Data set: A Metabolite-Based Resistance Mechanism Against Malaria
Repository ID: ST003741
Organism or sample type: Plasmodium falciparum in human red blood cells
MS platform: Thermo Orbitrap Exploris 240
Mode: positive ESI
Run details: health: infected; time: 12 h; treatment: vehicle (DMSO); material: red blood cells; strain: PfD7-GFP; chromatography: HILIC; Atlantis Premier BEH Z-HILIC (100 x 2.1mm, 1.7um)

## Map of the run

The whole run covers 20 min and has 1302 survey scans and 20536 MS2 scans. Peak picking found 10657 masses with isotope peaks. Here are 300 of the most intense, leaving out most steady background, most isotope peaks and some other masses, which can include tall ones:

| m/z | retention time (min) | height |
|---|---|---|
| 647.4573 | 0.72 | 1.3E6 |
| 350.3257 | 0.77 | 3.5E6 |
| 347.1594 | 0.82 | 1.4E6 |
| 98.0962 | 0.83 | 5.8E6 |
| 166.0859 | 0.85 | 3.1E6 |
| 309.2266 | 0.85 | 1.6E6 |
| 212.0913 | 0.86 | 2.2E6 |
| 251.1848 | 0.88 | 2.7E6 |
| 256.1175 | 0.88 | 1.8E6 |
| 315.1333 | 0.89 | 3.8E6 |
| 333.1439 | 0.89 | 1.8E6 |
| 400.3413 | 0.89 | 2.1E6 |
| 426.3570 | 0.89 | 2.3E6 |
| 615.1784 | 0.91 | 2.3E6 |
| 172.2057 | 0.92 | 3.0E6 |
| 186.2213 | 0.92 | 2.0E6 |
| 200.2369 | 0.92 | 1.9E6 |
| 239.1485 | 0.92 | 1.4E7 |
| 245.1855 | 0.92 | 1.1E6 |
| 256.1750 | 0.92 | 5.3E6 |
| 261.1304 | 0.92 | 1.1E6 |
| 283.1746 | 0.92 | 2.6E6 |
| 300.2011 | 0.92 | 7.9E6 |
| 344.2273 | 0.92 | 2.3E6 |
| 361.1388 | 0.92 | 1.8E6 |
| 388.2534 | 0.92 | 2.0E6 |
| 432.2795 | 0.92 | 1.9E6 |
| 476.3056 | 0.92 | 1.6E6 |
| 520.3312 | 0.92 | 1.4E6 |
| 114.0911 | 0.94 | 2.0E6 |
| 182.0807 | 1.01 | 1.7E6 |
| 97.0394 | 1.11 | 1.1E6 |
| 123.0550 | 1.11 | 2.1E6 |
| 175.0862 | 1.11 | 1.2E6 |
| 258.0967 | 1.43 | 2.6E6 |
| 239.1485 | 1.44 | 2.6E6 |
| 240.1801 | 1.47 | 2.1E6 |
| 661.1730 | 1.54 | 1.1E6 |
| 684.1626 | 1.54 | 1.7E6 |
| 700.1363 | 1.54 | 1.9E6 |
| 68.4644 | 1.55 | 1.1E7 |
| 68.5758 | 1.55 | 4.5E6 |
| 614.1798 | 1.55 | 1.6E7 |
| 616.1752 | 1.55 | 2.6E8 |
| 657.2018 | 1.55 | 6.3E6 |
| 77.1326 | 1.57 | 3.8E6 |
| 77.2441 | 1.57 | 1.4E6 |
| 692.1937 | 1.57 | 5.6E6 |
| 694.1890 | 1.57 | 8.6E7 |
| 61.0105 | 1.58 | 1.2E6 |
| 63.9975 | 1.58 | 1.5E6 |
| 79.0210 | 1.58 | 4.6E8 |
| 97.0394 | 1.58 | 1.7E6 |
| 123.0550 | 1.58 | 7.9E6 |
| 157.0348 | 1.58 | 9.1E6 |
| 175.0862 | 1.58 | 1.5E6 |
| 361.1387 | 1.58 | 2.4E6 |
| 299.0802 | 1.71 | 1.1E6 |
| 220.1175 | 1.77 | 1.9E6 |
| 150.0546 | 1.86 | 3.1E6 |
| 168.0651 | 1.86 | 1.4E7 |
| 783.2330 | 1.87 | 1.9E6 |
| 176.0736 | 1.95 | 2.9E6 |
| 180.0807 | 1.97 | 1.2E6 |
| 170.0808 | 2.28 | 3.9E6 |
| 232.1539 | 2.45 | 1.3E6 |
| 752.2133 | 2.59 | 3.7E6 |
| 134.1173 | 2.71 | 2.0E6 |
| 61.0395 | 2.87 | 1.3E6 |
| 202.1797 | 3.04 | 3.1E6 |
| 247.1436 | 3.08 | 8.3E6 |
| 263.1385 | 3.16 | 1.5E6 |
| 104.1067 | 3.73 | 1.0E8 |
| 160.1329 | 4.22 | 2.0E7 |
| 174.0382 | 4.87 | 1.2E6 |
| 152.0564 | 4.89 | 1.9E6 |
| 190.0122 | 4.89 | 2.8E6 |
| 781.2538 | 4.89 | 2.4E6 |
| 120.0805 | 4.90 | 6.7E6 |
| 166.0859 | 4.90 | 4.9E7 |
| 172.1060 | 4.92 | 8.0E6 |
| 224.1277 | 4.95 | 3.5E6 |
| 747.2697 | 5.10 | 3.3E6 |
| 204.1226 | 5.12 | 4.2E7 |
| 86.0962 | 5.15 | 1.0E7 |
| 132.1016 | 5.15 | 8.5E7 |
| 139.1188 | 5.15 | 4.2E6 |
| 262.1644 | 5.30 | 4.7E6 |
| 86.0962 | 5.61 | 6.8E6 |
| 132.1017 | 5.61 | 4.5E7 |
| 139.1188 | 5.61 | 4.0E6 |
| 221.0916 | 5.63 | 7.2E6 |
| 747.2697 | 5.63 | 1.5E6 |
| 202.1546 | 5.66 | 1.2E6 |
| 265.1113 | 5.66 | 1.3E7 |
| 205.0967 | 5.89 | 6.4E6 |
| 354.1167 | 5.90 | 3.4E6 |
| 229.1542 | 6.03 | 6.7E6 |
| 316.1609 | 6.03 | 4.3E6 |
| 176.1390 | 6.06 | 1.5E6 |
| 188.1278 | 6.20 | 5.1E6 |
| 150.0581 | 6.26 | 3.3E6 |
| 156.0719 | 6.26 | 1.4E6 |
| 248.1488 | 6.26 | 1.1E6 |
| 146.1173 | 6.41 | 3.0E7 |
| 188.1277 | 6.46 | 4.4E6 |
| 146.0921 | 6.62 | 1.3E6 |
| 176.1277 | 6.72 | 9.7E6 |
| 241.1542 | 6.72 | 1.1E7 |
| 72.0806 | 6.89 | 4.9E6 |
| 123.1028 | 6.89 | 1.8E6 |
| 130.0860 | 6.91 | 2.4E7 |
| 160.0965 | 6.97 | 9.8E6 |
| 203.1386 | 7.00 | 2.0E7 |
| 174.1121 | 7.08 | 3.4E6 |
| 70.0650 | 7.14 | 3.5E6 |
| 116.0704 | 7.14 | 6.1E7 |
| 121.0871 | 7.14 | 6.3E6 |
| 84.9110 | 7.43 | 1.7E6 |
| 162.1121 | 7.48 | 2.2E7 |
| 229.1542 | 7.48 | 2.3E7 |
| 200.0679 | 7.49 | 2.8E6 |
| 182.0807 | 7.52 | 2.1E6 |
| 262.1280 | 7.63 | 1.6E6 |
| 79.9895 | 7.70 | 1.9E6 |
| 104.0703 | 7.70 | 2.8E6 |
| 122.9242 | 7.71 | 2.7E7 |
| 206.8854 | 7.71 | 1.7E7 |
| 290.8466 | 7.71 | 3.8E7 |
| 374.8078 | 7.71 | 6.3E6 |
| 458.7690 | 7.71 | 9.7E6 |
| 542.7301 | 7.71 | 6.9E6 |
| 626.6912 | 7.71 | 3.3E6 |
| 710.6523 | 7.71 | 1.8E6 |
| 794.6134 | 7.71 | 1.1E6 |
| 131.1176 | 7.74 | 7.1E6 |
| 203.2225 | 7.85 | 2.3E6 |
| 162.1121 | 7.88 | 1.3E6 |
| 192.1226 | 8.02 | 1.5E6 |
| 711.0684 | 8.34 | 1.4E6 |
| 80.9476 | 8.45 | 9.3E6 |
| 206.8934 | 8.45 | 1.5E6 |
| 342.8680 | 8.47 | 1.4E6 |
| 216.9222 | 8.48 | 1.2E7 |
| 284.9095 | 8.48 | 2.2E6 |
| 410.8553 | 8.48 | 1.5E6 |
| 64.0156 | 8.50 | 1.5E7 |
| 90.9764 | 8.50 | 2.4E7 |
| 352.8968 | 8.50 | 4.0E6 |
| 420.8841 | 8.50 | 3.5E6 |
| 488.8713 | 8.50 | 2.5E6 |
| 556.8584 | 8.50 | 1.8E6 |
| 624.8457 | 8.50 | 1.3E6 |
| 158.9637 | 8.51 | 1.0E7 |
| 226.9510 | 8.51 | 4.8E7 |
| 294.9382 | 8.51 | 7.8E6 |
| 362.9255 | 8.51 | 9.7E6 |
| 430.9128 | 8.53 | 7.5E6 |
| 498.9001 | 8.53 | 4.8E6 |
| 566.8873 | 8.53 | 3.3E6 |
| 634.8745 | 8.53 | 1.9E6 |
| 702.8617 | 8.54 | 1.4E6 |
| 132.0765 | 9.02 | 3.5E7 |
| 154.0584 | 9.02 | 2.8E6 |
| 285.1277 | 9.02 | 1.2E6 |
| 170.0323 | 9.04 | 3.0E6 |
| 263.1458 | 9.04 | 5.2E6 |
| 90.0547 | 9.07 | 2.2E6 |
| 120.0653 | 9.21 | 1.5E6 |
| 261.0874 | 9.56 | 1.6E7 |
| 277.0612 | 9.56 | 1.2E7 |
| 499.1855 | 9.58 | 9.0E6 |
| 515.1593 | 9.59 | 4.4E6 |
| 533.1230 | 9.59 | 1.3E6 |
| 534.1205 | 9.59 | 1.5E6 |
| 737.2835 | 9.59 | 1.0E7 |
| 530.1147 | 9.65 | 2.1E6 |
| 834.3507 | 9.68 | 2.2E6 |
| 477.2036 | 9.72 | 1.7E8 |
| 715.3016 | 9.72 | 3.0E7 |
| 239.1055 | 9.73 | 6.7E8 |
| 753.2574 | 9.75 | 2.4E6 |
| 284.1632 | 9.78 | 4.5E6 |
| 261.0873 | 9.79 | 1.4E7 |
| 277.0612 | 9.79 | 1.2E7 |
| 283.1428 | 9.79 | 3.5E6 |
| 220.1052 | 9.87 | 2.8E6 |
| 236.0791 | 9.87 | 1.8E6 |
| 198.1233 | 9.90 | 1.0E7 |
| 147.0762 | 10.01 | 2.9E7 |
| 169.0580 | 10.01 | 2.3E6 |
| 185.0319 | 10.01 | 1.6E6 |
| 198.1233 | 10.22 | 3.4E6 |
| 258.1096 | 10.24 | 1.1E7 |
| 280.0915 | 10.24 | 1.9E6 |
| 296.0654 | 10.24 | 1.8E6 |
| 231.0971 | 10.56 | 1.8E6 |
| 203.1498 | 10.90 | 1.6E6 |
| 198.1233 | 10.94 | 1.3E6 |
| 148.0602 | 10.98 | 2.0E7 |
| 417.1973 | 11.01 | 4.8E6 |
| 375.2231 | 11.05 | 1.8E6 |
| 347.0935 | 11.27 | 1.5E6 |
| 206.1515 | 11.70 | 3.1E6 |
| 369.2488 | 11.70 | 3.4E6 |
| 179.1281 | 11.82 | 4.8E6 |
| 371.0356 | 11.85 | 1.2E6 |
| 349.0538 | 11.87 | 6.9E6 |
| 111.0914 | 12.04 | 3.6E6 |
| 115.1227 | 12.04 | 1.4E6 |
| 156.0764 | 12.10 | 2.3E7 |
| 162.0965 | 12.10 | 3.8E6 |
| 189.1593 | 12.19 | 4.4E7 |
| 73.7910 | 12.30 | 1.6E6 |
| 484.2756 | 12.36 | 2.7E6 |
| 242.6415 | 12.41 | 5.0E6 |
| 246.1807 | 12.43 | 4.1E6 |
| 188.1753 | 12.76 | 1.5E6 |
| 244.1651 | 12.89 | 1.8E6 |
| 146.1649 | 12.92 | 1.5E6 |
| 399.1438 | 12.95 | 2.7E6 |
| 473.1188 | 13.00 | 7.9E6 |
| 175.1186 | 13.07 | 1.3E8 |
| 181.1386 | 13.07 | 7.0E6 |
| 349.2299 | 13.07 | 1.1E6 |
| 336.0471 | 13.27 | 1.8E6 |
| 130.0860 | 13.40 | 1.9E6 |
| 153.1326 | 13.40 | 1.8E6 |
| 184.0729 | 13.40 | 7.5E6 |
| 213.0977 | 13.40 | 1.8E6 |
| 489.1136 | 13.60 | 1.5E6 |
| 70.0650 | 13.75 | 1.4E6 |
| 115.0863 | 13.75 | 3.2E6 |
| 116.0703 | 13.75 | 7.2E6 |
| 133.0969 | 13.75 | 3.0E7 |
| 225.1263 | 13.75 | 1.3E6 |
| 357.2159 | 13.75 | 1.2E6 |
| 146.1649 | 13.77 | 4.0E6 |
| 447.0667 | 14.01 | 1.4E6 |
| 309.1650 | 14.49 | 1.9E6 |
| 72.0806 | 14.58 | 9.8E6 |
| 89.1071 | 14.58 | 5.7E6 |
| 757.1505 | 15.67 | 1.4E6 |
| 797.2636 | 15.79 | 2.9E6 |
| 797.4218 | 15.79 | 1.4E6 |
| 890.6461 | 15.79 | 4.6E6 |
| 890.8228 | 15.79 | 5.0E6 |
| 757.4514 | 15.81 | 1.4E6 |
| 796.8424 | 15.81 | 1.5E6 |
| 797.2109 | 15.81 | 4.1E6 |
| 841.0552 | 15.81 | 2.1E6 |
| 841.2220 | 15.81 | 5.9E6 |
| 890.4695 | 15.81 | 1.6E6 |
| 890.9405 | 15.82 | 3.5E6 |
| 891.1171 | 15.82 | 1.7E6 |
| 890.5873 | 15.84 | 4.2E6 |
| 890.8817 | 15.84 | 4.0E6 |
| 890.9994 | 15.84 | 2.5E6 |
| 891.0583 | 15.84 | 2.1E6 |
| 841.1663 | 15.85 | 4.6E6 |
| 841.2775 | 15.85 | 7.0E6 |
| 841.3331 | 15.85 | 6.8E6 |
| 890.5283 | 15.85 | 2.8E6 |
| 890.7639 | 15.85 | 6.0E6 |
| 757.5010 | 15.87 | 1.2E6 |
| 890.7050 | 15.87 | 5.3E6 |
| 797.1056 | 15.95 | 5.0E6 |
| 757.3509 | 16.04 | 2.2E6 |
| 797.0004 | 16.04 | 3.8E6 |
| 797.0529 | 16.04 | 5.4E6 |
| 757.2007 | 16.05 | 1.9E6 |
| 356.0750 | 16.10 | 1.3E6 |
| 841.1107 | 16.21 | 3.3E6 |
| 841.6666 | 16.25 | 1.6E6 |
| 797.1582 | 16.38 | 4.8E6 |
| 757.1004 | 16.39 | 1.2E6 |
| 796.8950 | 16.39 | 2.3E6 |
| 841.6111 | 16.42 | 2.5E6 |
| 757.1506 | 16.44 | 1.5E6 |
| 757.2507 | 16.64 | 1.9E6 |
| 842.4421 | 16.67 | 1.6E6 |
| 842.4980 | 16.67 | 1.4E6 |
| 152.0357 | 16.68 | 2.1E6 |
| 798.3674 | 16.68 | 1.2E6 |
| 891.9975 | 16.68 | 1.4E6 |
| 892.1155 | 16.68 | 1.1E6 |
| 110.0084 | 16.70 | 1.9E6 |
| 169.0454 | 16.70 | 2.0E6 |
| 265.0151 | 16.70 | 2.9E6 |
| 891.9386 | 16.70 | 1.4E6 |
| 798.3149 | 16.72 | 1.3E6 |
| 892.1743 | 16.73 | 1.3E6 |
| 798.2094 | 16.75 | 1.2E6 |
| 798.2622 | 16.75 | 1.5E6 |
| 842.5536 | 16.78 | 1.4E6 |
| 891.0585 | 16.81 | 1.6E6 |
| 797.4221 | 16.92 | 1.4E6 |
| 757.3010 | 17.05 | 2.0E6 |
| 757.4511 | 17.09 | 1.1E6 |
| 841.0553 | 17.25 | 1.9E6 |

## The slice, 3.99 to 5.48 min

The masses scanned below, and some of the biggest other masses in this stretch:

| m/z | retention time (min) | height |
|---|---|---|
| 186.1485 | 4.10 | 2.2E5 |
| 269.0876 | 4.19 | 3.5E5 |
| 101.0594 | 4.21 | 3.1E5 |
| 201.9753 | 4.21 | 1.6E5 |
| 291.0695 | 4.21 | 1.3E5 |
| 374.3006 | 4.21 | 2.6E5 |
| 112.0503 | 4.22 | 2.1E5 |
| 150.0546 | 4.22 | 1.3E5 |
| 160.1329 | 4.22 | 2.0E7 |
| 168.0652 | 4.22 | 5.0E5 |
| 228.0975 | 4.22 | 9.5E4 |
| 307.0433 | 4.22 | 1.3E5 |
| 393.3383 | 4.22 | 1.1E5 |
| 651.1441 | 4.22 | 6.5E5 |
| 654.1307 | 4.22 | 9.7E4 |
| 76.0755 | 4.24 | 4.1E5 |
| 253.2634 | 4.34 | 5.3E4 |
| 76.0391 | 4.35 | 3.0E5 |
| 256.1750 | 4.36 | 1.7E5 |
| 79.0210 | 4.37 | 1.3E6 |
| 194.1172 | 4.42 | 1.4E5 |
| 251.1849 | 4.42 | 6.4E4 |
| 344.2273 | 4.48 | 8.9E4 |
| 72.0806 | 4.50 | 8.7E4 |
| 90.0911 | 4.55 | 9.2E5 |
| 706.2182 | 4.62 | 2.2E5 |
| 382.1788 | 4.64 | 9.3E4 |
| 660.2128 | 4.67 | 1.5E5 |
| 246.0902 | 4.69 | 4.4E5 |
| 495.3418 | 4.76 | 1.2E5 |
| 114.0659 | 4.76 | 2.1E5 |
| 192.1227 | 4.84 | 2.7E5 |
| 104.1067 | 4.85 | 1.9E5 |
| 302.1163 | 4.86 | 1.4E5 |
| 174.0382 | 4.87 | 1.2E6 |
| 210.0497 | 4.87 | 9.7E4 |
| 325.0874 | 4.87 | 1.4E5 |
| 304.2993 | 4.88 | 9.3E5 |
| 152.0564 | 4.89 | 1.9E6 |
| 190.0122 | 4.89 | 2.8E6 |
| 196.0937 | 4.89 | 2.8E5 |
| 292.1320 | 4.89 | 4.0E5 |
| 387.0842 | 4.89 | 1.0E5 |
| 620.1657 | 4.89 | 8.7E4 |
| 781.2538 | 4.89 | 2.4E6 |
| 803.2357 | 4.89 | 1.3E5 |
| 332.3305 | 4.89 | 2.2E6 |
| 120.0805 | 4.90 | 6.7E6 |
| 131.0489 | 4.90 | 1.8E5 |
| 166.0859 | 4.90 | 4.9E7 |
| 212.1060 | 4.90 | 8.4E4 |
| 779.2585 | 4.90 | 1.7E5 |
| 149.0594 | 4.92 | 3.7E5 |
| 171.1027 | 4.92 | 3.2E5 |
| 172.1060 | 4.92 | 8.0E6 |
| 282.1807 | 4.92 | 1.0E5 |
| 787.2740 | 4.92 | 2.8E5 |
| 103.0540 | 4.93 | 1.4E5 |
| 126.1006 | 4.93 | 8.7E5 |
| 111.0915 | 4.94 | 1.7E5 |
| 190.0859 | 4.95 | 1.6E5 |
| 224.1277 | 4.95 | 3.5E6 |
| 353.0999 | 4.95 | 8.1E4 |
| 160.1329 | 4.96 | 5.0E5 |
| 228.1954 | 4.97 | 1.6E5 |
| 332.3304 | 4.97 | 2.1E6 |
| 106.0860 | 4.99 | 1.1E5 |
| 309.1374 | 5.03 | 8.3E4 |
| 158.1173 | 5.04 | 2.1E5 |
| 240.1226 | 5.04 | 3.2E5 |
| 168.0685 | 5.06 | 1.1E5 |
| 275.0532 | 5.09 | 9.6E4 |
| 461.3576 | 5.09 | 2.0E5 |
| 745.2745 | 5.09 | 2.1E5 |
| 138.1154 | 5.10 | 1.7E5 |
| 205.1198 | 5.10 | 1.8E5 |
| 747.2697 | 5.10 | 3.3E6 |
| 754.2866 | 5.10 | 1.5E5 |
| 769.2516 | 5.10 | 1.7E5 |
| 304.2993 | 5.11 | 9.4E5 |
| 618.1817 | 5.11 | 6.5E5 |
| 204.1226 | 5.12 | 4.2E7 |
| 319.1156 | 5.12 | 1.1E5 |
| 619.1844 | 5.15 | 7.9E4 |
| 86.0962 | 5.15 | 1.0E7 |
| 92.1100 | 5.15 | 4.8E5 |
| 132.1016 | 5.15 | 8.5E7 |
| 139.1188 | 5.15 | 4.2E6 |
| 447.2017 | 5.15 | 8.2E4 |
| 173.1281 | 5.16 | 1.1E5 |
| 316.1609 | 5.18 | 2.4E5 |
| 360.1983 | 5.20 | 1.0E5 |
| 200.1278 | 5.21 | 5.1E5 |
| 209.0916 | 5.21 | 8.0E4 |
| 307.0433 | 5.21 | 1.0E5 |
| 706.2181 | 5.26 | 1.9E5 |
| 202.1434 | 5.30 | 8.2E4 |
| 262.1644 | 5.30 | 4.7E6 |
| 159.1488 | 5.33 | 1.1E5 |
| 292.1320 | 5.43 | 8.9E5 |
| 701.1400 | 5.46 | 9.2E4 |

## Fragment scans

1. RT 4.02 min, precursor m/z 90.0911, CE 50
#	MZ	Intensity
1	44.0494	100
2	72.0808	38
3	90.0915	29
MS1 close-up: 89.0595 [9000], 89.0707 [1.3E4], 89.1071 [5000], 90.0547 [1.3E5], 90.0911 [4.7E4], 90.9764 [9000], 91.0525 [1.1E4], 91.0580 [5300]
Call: C4H12NO+; most likely C4H11NO as [M+H]+. No structure assigned. Likely class: Organonitrogen compounds.
Chance of each structure for C4H11NO [M+H]+:
- Dimethylethanolamine, CN(C)CCO, p=0.38
- 2-(ethylamino)ethanol, CCNCCO, p=0.12
- 3-(methylamino)propan-1-ol, CNCCCO, p=0.04
- other, p=0.46

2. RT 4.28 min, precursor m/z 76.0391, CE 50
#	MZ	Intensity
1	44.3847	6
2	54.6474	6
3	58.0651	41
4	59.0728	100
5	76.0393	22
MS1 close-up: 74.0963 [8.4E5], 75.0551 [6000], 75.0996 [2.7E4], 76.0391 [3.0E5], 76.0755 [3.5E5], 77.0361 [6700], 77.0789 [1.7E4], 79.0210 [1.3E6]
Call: Ion formula C2H6NO2+; adduct and structure open. The spectrum may be mixed.

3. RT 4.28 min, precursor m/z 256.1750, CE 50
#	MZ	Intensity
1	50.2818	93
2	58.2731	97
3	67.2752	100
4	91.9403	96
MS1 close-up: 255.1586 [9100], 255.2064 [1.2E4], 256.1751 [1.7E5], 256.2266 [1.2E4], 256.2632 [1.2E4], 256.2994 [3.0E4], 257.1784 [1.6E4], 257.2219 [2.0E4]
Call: Ion formula C10H26NO6+; adduct and structure open. This ion alone may not settle the call. Much of the strong signal is not assigned to this ion.

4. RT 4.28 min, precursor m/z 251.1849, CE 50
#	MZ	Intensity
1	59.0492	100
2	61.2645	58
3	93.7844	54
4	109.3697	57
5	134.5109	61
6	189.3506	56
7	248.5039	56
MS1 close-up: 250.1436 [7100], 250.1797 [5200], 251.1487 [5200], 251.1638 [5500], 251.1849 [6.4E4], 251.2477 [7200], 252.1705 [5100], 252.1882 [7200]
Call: Ion formula C12H27O5+; adduct and structure open. A better scan would help confirm this. Much of the strong signal is not assigned to this ion.

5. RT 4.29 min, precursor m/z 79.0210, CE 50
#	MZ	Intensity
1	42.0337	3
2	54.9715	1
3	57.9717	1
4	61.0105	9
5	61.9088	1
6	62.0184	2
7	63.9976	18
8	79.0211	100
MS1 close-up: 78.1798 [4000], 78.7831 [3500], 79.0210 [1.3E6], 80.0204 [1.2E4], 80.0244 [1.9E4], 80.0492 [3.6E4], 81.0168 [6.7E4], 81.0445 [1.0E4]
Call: [M+H]+ of C2H6OS, probably Dimethyl sulfoxide, C[S+](C)[O-].
Chance of each structure for C2H6OS [M+H]+:
- Dimethyl sulfoxide, C[S+](C)[O-], p=0.76
- other, p=0.24

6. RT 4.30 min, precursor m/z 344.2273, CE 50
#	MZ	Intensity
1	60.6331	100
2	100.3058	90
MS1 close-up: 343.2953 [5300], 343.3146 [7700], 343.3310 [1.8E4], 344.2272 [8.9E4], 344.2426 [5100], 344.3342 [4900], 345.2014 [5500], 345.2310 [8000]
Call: Tentative composition C14H34NO8+. A better scan would help confirm this. Much of the strong signal is not assigned to this ion.

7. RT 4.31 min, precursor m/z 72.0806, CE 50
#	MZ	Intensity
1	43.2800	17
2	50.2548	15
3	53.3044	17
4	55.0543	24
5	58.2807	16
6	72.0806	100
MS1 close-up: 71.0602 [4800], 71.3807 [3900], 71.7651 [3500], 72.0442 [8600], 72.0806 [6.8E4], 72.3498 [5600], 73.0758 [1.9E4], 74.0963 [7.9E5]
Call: Ion formula C4H10N+; adduct and structure open. A better scan would help confirm this.

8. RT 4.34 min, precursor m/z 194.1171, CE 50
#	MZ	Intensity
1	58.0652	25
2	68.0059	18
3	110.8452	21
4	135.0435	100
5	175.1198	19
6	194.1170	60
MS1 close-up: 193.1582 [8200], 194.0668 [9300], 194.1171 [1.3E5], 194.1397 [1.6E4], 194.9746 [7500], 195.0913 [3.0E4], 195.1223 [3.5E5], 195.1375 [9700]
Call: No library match. Formula: undetermined. Mass differences fit C3H9N to 135.0435. By mass alone: 58.0652 C3H8N+.

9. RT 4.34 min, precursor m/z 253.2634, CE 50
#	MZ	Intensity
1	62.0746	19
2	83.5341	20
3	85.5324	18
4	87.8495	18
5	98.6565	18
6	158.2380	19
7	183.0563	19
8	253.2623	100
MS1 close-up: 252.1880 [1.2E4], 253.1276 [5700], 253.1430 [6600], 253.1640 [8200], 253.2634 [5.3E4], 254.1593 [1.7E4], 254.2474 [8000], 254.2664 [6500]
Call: Tentative composition C16H33N2+. A better scan would help confirm this. Much of the strong signal is not assigned to this ion.

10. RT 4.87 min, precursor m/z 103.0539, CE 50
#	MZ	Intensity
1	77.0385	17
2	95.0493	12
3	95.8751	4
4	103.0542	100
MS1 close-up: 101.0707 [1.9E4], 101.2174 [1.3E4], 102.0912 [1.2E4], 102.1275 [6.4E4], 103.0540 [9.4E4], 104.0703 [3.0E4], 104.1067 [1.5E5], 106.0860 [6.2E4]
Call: Ion formula C8H7+; adduct and structure open. May be an in-source fragment.

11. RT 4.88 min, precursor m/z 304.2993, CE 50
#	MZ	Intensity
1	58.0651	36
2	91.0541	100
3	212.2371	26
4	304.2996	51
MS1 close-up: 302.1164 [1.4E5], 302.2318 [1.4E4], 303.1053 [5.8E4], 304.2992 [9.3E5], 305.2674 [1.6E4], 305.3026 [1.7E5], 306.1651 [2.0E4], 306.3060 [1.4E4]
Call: Ion formula C21H38N+; adduct and structure open. Likely class: Benzene and substituted derivatives.

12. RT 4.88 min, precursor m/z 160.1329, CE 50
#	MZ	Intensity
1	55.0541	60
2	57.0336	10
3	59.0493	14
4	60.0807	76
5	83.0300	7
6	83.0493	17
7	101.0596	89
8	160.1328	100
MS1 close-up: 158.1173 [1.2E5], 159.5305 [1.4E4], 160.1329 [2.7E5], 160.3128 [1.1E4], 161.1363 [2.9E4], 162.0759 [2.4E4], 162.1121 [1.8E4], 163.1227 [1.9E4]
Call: Ion formula C8H18NO2+; adduct and structure open.

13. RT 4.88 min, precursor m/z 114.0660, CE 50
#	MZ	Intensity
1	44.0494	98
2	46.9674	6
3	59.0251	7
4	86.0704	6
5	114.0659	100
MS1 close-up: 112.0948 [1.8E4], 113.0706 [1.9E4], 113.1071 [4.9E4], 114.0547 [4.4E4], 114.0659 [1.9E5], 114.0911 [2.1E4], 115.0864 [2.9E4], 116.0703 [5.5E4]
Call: C4H8N3O+; most likely C4H7N3O as [M+H]+. No structure assigned.

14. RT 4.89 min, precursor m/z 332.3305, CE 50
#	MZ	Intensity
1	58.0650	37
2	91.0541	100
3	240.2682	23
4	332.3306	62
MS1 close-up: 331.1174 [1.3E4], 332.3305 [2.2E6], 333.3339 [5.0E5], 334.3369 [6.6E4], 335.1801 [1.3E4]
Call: [M]+ of C23H42N: Benzyl-dimethyl-tetradecylammonium, CCCCCCCCCCCCCC[N+](C)(C)Cc1ccccc1, or an isomer much like it. Likely class: Benzene and substituted derivatives.

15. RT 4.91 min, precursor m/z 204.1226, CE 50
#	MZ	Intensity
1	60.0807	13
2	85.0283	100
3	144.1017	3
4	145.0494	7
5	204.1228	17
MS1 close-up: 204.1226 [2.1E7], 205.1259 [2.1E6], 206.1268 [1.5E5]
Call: Ion formula C9H18NO4+; adduct and structure open. Likely class: Carboxylic acids and derivatives.

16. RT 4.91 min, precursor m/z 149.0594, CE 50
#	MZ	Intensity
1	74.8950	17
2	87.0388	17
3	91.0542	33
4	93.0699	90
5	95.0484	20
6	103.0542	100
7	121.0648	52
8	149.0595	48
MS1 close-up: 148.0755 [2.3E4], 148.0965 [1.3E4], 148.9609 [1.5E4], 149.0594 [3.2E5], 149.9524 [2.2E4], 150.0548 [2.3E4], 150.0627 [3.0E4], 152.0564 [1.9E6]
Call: Ion formula C9H9O2+; adduct and structure open.

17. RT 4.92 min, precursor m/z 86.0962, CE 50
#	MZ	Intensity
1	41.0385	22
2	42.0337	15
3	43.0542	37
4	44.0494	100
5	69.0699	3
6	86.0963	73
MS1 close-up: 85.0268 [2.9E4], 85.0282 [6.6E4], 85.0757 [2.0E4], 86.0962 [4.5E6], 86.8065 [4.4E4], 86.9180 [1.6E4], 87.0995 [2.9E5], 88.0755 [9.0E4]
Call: Ion formula C5H12N+; adduct and structure open. May be an in-source fragment.

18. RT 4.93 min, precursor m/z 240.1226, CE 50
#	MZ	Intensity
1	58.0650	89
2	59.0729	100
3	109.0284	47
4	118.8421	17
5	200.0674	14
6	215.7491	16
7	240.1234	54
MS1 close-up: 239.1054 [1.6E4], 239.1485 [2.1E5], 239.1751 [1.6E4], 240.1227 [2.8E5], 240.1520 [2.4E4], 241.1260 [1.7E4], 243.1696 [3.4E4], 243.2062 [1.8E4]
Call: Ion formula C12H18NO4+; adduct and structure open.

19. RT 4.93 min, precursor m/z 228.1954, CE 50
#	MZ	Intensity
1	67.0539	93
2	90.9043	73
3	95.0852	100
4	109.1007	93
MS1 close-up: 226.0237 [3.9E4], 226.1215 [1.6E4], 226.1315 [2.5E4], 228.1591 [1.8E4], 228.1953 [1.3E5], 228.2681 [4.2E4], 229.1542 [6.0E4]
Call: Ion formula C13H26NO2+; adduct and structure open.

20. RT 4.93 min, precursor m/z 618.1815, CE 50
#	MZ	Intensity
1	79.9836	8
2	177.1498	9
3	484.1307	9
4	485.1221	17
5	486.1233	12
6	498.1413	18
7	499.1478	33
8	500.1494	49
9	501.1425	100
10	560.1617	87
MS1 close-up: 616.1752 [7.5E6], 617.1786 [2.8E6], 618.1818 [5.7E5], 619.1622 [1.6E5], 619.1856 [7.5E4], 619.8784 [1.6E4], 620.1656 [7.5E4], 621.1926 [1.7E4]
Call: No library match. Formula: undetermined.

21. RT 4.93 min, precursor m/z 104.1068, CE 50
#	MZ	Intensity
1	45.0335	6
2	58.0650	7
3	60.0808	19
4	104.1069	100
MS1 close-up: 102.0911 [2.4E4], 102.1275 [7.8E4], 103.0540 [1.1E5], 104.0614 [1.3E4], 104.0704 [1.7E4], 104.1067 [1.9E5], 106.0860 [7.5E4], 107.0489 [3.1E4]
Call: C5H14NO, seen as [M]+; assigned to Choline, C[N+](C)(C)CCO. Likely class: Organonitrogen compounds.
Chance of each structure for C5H14NO [M]+:
- Choline, C[N+](C)(C)CCO, p=0.95
- other, p=0.05

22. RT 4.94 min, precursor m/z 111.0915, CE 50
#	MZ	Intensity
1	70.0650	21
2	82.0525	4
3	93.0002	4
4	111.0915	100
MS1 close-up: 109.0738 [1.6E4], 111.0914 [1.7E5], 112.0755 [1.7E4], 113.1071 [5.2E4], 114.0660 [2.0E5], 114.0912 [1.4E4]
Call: Ion formula C6H11N2+; adduct and structure open.

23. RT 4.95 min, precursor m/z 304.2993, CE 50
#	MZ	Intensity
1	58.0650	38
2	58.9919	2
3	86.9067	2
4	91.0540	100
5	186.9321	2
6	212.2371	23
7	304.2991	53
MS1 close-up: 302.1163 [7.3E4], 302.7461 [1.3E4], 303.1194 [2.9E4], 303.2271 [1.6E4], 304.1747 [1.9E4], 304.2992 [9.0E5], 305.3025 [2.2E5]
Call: Ion formula C21H38N+; adduct and structure open. Likely class: Benzene and substituted derivatives.

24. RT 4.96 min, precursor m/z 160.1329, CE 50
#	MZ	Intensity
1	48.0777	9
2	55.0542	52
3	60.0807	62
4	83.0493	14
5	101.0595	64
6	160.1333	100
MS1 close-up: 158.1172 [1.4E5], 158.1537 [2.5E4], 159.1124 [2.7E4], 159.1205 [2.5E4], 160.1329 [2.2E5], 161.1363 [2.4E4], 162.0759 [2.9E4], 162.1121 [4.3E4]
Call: Ion formula C8H18NO2+; adduct and structure open.

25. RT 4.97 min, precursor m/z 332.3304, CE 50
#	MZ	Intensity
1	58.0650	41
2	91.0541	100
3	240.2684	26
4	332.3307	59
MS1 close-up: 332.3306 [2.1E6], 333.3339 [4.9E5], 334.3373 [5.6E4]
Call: [M]+ of C23H42N: Benzyl-dimethyl-tetradecylammonium, CCCCCCCCCCCCCC[N+](C)(C)Cc1ccccc1, or an isomer much like it. Likely class: Benzene and substituted derivatives.

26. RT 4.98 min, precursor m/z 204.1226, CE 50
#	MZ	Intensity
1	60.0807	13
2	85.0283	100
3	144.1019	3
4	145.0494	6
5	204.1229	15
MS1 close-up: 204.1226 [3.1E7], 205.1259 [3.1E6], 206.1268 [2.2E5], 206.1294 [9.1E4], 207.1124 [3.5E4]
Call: [M+H]+, C9H17NO4, C(C(=O)[O-])C(C[N+](C)(C)C)OC(C)=O, Acetylcarnitine [level 2]

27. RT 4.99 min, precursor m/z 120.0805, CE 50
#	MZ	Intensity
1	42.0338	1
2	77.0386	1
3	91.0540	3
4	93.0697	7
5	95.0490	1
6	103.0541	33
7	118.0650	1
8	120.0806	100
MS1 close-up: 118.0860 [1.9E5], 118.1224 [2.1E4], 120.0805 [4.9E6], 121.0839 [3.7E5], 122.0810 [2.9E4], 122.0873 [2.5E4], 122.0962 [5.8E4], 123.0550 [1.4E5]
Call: Ion formula C8H10N+; adduct and structure open.

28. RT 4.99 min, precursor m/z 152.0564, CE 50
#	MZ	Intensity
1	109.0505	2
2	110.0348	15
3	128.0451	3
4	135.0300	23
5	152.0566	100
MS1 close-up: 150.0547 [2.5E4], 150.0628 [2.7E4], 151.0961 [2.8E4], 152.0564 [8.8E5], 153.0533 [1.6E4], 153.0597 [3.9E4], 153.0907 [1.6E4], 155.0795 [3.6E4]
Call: Ion formula C5H6N5O+; adduct and structure open. Likely class: Imidazopyrimidines.

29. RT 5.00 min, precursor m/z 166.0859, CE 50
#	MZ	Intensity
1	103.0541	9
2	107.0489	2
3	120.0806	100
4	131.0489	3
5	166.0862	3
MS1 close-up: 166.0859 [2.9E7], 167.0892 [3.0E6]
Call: Ion formula C9H12NO2+; adduct and structure open. Likely class: Carboxylic acids and derivatives.

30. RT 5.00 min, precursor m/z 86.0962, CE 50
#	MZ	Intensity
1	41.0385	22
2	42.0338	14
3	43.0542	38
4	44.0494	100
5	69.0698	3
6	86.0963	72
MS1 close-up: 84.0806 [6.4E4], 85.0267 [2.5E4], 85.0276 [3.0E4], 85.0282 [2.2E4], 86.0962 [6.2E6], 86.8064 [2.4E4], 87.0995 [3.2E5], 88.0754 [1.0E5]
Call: Ion formula C5H12N+; adduct and structure open. May be an in-source fragment.

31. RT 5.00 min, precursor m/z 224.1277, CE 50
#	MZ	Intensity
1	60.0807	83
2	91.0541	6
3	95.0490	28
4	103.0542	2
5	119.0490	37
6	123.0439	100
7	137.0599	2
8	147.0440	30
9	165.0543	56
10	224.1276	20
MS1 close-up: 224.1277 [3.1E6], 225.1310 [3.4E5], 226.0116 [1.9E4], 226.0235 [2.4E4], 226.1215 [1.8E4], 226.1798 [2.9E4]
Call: Ion formula C12H18NO3+; adduct and structure open. Likely class: Carboxylic acids and derivatives.

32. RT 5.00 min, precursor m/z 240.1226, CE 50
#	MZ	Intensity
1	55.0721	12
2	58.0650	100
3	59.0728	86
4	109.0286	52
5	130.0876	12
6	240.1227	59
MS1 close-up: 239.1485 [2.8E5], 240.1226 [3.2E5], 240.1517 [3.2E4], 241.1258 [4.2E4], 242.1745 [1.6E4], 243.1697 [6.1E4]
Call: Ion formula C12H18NO4+; adduct and structure open.

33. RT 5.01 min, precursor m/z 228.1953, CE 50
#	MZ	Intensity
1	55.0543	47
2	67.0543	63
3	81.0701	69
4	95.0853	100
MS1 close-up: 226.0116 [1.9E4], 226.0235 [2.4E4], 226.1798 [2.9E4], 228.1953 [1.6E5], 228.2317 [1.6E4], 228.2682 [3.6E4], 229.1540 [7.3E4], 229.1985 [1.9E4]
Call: Ion formula C13H26NO2+; adduct and structure open.

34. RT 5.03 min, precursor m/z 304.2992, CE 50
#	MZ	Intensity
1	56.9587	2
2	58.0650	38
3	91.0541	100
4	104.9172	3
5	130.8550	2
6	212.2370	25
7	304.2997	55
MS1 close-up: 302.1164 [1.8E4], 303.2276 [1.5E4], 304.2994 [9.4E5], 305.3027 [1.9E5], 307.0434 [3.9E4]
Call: Ion formula C21H38N+; adduct and structure open. Likely class: Benzene and substituted derivatives.

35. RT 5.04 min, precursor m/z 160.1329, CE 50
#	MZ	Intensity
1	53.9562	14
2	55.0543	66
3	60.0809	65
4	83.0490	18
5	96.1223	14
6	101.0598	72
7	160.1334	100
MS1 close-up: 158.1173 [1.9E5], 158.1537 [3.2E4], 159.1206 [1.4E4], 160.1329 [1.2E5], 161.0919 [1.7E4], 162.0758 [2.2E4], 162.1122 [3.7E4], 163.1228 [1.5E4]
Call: Ion formula C8H18NO2+; adduct and structure open.

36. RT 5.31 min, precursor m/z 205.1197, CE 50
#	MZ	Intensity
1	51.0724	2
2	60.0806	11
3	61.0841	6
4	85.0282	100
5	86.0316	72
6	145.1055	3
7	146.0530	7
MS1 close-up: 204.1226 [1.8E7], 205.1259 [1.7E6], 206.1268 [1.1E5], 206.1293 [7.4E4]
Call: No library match. Formula: undetermined. By mass alone: 85.0282 C4H5O2+, 60.0806 C3H10N+. Commonly read as 85.0282 (the acylcarnitine marker), though other structures fit. The spectrum may be mixed.

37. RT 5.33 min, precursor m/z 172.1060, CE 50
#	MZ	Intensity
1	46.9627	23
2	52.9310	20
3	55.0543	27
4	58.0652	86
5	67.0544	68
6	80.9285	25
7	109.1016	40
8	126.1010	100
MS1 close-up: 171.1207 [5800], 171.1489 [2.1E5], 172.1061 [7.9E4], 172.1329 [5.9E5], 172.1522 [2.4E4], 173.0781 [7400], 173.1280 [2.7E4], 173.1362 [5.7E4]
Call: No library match. Formula: undetermined. Mass differences fit CH2O2 to 126.1010. By mass alone: 58.0652 C3H8N+. The spectrum may be mixed.

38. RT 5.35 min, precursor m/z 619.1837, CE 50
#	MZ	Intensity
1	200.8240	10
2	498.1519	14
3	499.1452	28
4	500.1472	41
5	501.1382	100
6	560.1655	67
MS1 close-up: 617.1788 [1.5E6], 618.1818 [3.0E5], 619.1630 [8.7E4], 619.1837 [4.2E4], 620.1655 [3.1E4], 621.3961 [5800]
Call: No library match. Formula: undetermined. The spectrum may be mixed.

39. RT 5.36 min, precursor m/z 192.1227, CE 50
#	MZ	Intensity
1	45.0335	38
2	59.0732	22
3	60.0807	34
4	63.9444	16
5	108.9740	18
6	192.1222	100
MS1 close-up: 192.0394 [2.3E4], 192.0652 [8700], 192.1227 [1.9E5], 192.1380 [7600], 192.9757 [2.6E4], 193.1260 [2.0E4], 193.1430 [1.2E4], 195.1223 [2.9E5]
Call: C8H18NO4+; most likely C8H17NO4 as [M+H]+. No structure assigned.

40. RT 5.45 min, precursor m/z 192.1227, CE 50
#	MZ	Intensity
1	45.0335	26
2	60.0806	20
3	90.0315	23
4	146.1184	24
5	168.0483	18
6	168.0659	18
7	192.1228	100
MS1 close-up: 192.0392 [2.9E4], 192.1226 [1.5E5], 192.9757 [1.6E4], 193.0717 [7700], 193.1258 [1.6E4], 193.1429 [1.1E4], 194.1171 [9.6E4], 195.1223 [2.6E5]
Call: Tentative composition C8H18NO4+.

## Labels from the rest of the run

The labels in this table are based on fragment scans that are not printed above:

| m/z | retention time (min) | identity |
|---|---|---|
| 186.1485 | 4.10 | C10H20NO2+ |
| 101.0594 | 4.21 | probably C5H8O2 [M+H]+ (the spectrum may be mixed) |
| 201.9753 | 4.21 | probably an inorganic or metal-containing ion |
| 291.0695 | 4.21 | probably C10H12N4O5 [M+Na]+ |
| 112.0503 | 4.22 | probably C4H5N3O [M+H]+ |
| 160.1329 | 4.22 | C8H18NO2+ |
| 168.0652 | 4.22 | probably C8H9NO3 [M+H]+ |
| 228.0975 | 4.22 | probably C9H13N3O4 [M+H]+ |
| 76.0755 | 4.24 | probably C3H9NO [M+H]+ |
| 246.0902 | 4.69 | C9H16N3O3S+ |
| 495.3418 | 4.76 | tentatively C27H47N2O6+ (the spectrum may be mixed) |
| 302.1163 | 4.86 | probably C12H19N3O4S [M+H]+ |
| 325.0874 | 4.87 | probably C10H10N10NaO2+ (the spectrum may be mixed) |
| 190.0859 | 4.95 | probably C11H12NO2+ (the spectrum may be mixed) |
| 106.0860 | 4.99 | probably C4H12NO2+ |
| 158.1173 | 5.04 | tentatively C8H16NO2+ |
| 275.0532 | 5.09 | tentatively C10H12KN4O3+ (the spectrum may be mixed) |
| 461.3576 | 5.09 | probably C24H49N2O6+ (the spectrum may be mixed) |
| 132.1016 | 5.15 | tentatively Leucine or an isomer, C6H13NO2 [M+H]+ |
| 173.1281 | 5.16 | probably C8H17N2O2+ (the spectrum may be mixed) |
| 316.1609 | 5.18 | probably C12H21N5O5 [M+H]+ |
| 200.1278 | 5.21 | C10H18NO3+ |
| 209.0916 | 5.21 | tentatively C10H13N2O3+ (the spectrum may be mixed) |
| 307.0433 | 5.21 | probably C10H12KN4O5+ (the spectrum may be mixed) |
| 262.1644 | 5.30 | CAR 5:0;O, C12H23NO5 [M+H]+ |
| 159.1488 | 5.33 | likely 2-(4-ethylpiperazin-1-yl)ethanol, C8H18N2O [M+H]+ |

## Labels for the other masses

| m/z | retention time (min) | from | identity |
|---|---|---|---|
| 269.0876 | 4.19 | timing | probably [M+H]+ of the molecule that gives 291.0695 (C10H12N4O5) |
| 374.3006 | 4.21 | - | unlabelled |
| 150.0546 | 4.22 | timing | probably [M+H-H2O]+ of the molecule that gives 168.0652 (C8H9NO3) |
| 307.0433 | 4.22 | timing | probably [M+K]+ of the molecule that gives 291.0695 (C10H12N4O5) |
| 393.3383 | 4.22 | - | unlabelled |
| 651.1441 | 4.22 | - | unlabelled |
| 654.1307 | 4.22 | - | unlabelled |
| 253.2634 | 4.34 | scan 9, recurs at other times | tentatively C16H33N2+ (the spectrum may be mixed) (perhaps background, or a peak's tail) |
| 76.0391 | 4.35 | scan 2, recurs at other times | probably C2H6NO2+ (the spectrum may be mixed) (perhaps background, or a peak's tail) |
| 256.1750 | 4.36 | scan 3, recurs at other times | probably C10H26NO6+ (the spectrum may be mixed) (perhaps background, or a peak's tail) |
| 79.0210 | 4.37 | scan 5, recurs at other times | likely Dimethyl sulfoxide, C2H6OS [M+H]+, usually a lab contaminant (perhaps background, or a peak's tail) |
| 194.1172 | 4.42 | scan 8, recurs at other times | unlabelled (perhaps background, or a peak's tail) |
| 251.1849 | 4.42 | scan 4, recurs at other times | probably C12H27O5+ (the spectrum may be mixed) (perhaps background, or a peak's tail) |
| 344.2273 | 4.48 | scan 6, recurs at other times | tentatively C14H34NO8+ (the spectrum may be mixed) (perhaps background, or a peak's tail) |
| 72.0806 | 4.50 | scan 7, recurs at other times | probably C4H10N+ (perhaps background, or a peak's tail) |
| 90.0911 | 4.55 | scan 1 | probably C4H11NO [M+H]+ |
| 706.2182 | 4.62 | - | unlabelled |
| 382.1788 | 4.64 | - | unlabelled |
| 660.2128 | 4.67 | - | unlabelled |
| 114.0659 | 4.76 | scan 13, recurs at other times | probably C4H7N3O [M+H]+ (perhaps background, or a peak's tail) |
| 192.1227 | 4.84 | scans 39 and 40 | probably C8H17NO4 [M+H]+ |
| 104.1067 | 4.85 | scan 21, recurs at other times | Choline, C5H14NO [M]+ (perhaps background, or a peak's tail) |
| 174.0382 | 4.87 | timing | probably [M+Na]+ of the molecule that gives 152.0564 (C5H5N5O) |
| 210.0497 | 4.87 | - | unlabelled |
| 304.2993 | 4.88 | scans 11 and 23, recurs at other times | C21H38N+ (perhaps background, or a peak's tail) |
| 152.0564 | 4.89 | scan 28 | C5H6N5O+, which with 174.0382 and 190.0122 fits [M+H]+ of C5H5N5O |
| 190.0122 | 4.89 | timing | probably [M+K]+ of the molecule that gives 152.0564 (C5H5N5O) |
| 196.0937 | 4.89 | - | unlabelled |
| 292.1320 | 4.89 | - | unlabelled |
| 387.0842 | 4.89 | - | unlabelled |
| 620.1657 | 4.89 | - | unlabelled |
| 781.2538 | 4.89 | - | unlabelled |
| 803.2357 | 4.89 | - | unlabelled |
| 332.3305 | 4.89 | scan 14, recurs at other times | Benzyl-dimethyl-tetradecylammonium or an isomer, C23H42N [M]+, usually a lab contaminant (perhaps background, or a peak's tail) |
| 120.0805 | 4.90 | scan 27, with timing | C8H10N+, probably an in-source fragment of the molecule that gives 166.0859 (C9H12NO2+) |
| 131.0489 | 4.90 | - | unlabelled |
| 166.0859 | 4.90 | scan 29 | C9H12NO2+ |
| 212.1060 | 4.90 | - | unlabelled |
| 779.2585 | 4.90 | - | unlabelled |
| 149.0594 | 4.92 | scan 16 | C9H9O2+ |
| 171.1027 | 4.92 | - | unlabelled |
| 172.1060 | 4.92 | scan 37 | unlabelled |
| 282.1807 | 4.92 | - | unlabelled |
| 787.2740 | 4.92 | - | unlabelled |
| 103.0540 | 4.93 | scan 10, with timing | C8H7+, probably an in-source fragment of the molecule that gives 149.0594 (C9H9O2+) |
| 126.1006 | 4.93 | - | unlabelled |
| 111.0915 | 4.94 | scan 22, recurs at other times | C6H11N2+ (perhaps background, or a peak's tail) |
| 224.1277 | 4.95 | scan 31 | C12H18NO3+ |
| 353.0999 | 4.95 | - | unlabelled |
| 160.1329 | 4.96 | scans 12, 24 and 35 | C8H18NO2+ |
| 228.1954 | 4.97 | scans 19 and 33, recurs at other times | C13H26NO2+ (perhaps background, or a peak's tail) |
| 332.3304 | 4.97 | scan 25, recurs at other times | Benzyl-dimethyl-tetradecylammonium or an isomer, C23H42N [M]+, usually a lab contaminant (perhaps background, or a peak's tail) |
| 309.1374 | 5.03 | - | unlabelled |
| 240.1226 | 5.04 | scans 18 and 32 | C12H18NO4+ |
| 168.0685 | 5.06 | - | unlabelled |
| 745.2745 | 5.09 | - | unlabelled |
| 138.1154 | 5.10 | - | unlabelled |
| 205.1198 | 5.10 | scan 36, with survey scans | probably an isotope peak of 204.1226 |
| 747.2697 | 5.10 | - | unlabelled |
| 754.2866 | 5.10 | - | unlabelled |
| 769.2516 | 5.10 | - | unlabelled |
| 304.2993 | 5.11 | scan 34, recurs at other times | C21H38N+ (perhaps background, or a peak's tail) |
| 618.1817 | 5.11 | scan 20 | unlabelled |
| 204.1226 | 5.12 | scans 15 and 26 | putatively Acetylcarnitine, C9H17NO4 [M+H]+ |
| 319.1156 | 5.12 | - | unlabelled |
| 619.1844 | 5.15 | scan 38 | unlabelled |
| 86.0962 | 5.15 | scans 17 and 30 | C5H12N+ |
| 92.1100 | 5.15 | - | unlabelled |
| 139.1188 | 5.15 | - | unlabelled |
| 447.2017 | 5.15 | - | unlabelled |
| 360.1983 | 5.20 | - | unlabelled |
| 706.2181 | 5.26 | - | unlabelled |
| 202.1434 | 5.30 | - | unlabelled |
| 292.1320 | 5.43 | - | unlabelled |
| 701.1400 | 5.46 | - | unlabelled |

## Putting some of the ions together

- At 4.21 min, 3 masses probably come from one molecule, C10H12N4O5: 291.0695 [M+Na]+, 269.0876 [M+H]+ and 307.0433 [M+K]+.
- At 4.22 min, 2 masses probably come from one molecule, C8H9NO3: 168.0652 [M+H]+ and 150.0546 [M+H-H2O]+.
- At 4.89 min, 3 masses probably come from one molecule, C5H5N5O: 152.0564 [M+H]+, 174.0382 [M+Na]+ and 190.0122 [M+K]+.